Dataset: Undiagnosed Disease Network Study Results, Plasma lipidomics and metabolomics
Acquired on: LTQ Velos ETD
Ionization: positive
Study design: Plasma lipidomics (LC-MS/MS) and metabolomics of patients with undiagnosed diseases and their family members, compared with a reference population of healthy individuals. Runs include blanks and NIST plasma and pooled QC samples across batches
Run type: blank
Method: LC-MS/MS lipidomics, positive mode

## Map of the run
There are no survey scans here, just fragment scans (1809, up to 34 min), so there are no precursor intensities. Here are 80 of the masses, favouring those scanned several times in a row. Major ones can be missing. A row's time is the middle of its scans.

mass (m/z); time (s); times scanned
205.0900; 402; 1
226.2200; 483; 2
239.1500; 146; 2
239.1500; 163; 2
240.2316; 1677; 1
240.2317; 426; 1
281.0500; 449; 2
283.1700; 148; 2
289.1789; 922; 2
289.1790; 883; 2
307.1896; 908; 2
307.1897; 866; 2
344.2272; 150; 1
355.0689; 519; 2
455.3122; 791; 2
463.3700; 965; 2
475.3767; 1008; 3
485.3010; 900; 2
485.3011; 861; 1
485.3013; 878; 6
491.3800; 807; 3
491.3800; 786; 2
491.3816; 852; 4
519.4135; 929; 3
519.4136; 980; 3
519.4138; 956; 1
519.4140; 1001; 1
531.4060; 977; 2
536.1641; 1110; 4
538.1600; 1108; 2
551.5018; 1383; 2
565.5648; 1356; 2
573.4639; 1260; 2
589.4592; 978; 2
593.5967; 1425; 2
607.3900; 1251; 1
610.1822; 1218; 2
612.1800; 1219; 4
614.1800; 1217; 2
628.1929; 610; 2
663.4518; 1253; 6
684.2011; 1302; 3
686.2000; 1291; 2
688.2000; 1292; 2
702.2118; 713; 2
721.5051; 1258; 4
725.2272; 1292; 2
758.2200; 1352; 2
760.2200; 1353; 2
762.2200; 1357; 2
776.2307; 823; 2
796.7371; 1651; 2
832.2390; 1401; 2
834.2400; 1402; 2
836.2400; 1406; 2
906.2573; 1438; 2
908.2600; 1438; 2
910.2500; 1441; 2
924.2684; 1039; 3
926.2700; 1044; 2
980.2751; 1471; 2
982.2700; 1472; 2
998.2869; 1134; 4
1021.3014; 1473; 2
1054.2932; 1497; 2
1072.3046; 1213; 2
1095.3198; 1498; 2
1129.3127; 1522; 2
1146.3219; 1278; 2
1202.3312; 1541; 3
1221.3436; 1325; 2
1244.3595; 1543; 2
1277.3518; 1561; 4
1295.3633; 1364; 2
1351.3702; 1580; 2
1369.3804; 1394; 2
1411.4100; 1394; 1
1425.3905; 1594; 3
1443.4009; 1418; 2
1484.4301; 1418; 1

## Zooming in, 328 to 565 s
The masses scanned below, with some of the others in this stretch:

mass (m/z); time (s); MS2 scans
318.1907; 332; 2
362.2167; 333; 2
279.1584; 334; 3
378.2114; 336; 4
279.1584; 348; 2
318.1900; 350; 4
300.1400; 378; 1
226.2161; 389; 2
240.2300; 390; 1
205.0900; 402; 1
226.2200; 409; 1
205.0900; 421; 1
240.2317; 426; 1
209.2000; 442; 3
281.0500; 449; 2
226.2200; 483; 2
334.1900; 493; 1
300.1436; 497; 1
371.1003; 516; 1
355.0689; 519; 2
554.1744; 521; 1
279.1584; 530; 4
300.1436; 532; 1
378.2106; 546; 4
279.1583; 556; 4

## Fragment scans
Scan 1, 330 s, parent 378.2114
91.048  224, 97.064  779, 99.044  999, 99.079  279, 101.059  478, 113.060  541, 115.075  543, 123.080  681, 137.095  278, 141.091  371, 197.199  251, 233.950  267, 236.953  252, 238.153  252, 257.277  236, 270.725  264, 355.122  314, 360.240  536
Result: Candidate ion formulas, none certain: C17H32NO8+ 0.33. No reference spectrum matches.

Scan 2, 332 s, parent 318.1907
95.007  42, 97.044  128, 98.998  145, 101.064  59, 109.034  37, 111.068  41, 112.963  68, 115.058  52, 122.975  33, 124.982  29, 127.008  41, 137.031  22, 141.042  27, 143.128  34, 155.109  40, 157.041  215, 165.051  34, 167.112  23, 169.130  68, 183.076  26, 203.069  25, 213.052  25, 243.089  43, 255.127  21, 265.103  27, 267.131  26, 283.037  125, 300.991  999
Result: Composition C15H28NO6+; not identified further. This scan alone may not settle the call. Some main peaks are unassigned, so the spectrum may be mixed.

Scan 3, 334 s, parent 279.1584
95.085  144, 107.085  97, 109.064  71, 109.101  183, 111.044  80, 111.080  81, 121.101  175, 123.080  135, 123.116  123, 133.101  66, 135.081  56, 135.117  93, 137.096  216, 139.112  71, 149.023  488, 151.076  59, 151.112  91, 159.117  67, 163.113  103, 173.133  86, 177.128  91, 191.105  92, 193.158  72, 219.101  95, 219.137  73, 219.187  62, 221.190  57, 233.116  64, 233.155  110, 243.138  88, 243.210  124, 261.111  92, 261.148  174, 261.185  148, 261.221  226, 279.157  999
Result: Ion C16H23O4+, likely [M+H]+ of C16H22O4; structure open. Estimated probability 0.84.
Possible structures for C16H22O4 [M+H]+ (probability): Dibutyl phthalate, CCCCOC(=O)c1ccccc1C(=O)OCCCC 0.16 | Octyl hydrogen phthalate, CCCCCCCCOC(=O)c1ccccc1C(=O)O 0.04 | Diisobutyl phthalate, CC(C)COC(=O)c1ccccc1C(=O)OCC(C)C 0.03 | bis(prop-1-ynyl) decanedioate, CC#COC(=O)CCCCCCCCC(=O)OC#CC 0.03 | not listed 0.74
Annotated peaks: 279.157 C16H23O4+ precursor | 261.148 C16H21O3+ | 243.138 C16H19O2+ | 233.155 C15H21O2+ | 233.116 C14H17O3+ | 219.137 C14H19O2+ | 219.101 C13H15O3+ | 193.158 C13H21O+ | 191.105 C12H15O2+ | 177.128 C12H17O+ | 173.133 C13H17+ | 163.113 C11H15O+ | 159.117 C12H15+ | 151.112 C10H15O+ | 151.076 C9H11O2+ | 149.023 C8H5O3+ | 139.112 C9H15O+ | 137.096 C9H13O+ | 135.117 C10H15+ | 135.081 C9H11O+ | 133.101 C10H13+ | 123.116 C9H15+ | 123.080 C8H11O+ | 121.101 C9H13+ | 111.080 C7H11O+ | 111.044 C6H7O2+ | 109.101 C8H13+ | 109.064 C7H9O+ | 107.085 C8H11+ | 95.085 C7H11+

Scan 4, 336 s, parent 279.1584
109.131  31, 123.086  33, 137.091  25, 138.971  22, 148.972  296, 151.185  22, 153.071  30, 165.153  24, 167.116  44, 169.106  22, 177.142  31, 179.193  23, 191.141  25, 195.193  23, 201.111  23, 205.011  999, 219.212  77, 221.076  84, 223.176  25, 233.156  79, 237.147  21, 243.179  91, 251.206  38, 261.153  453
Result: Tentative composition C16H23O4+. Some main peaks are unassigned, so the spectrum may be mixed.

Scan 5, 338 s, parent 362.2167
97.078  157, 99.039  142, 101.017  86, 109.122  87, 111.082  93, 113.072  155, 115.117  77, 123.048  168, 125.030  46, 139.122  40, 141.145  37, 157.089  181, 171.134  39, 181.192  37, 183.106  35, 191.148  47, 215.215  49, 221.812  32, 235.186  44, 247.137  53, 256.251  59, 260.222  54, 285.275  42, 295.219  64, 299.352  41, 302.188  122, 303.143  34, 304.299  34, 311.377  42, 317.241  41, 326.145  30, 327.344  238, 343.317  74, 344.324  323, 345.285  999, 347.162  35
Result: Composition C17H32NO7+; not identified further. This scan alone may not settle the call. Some main peaks are unassigned, so the spectrum may be mixed.

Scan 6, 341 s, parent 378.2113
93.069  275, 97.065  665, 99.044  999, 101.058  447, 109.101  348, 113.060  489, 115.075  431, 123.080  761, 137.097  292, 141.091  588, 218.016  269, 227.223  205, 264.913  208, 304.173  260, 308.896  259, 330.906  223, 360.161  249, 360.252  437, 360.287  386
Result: Tentative composition C17H32NO8+. This spectrum alone may not be enough to confirm it. Estimated probability 0.54.
Annotated peaks: 141.091 C8H13O2+ | 137.097 C9H13O+ | 123.080 C8H11O+ | 115.075 C6H11O2+ | 113.060 C6H9O2+ | 109.101 C8H13+ | 99.044 C5H7O2+ | 97.065 C6H9O+ | 93.069 C7H9+

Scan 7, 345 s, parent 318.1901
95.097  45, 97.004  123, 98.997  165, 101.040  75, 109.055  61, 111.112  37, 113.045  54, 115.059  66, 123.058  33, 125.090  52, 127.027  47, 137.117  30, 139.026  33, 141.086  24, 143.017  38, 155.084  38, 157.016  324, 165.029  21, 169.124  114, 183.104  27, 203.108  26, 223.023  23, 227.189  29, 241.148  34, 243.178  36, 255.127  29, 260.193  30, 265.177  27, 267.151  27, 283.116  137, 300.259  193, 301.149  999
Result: Composition C15H28NO6+; not identified further. This scan alone may not settle the call. Some main peaks are unassigned, so the spectrum may be mixed.

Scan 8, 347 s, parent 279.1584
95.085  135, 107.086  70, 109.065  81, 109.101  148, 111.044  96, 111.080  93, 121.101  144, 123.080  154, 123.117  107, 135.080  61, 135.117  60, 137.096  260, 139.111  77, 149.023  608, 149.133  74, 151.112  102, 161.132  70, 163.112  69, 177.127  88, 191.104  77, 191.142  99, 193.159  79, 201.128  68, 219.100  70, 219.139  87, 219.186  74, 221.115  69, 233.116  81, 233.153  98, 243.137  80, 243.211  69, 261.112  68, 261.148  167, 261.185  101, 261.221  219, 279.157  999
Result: Ion C16H23O4+, likely [M+H]+ of C16H22O4; structure open. This scan alone may not settle the call. Estimated probability 0.76.
Possible structures for C16H22O4 [M+H]+ (probability): Dibutyl phthalate, CCCCOC(=O)c1ccccc1C(=O)OCCCC 0.13 | Octyl hydrogen phthalate, CCCCCCCCOC(=O)c1ccccc1C(=O)O 0.05 | Diisobutyl phthalate, CC(C)COC(=O)c1ccccc1C(=O)OCC(C)C 0.04 | MEHP, CCCCC(CC)COC(=O)c1ccccc1C(=O)O 0.03 | not listed 0.75
Annotated peaks: 279.157 C16H23O4+ precursor | 261.148 C16H21O3+ | 243.137 C16H19O2+ | 233.153 C15H21O2+ | 233.116 C14H17O3+ | 219.139 C14H19O2+ | 219.100 C13H15O3+ | 201.128 C14H17O+ | 193.159 C13H21O+ | 191.142 C13H19O+ | 177.127 C12H17O+ | 163.112 C11H15O+ | 161.132 C12H17+ | 151.112 C10H15O+ | 149.133 C11H17+ | 149.023 C8H5O3+ | 139.111 C9H15O+ | 137.096 C9H13O+ | 135.117 C10H15+ | 135.080 C9H11O+ | 123.117 C9H15+ | 123.080 C8H11O+ | 121.101 C9H13+ | 111.080 C7H11O+ | 111.044 C6H7O2+ | 109.101 C8H13+ | 109.065 C7H9O+ | 107.086 C8H11+ | 95.085 C7H11+

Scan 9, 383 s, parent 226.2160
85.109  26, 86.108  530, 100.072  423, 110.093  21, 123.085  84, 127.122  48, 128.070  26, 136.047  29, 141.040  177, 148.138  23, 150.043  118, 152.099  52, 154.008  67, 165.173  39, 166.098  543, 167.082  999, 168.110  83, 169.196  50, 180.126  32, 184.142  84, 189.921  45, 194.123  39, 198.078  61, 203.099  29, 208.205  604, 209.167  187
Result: Tentative composition C14H28NO+. Some main peaks are unassigned, so the spectrum may be mixed.

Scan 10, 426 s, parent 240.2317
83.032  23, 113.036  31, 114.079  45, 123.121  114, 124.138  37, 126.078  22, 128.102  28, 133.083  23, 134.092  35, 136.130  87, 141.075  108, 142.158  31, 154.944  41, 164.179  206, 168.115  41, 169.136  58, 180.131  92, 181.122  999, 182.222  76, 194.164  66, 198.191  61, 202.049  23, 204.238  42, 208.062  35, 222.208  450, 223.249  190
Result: Tentative composition C15H30NO+. Some main peaks are unassigned, so the spectrum may be mixed.

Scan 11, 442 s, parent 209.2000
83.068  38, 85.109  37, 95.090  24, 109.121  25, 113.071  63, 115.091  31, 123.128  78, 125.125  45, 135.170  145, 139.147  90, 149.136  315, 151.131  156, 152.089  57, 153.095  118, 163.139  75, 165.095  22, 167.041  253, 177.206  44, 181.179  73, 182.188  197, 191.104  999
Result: Losses from the precursor: HCN to 182.188. No formula scored well. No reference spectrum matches.

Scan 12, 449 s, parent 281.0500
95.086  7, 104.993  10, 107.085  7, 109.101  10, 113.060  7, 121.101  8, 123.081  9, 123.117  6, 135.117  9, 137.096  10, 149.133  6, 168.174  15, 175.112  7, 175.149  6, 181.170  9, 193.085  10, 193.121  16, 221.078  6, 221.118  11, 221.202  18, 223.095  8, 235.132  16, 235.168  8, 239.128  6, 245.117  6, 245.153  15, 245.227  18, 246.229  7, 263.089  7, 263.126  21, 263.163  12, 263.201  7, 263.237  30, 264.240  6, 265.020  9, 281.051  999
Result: Low-mass fragments fit 95.086 C7H11+. No formula scored well. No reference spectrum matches.

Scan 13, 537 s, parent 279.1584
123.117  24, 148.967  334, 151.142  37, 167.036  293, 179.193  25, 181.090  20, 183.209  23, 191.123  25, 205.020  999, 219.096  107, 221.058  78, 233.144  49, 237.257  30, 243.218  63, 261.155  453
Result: Composition C16H23O4+; not identified further. This scan alone may not settle the call. Some main peaks are unassigned, so the spectrum may be mixed.

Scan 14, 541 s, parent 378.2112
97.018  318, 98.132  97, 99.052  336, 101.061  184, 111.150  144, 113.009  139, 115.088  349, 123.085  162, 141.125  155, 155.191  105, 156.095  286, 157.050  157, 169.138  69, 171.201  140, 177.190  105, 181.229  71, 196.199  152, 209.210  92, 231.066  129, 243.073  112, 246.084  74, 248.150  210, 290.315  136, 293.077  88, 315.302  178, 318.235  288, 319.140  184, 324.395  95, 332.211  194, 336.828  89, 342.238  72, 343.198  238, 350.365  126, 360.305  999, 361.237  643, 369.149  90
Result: Losses from the precursor: C3H9N to 319.140. Low-mass fragments fit 101.061 C5H9O2+. No formula scored well. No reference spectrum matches.

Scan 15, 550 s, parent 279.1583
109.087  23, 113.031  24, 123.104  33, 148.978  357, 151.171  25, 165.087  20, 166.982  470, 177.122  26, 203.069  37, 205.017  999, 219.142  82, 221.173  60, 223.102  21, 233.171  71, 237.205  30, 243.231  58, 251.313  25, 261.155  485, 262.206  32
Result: Composition C16H23O4+; not identified further. This scan alone may not settle the call. Some main peaks are unassigned, so the spectrum may be mixed.

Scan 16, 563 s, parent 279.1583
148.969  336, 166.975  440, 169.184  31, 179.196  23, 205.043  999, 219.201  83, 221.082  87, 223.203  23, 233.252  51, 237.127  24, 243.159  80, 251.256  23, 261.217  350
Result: Composition C16H23O4+; not identified further. This scan alone may not settle the call. Some main peaks are unassigned, so the spectrum may be mixed.

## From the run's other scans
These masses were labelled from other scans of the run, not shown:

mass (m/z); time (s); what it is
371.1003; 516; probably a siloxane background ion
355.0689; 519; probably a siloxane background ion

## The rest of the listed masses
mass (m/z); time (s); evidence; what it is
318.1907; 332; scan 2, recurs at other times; probably C15H28NO6+ (the spectrum may be mixed) (perhaps background, or a peak's tail)
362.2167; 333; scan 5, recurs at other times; probably C17H32NO7+ (the spectrum may be mixed) (perhaps background, or a peak's tail)
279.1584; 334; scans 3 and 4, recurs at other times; probably C16H22O4 [M+H]+ (perhaps background, or a peak's tail)
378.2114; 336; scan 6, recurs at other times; tentatively C17H32NO8+ (perhaps background, or a peak's tail)
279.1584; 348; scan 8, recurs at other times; probably C16H22O4 [M+H]+ (perhaps background, or a peak's tail)
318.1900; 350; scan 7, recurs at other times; probably C15H28NO6+ (the spectrum may be mixed) (perhaps background, or a peak's tail)
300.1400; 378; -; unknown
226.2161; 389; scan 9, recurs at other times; tentatively C14H28NO+ (the spectrum may be mixed) (perhaps background, or a peak's tail)
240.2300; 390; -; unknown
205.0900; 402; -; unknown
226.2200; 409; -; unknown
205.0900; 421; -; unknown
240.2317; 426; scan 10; tentatively C15H30NO+ (the spectrum may be mixed)
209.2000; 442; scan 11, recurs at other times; unknown (perhaps background, or a peak's tail)
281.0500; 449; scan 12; unknown
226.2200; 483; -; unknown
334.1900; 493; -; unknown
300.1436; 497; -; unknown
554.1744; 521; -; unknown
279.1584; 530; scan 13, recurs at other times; probably C16H23O4+ (the spectrum may be mixed) (perhaps background, or a peak's tail)
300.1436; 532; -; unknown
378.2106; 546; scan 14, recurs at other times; unknown (perhaps background, or a peak's tail)
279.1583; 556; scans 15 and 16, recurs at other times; probably C16H23O4+ (the spectrum may be mixed) (perhaps background, or a peak's tail)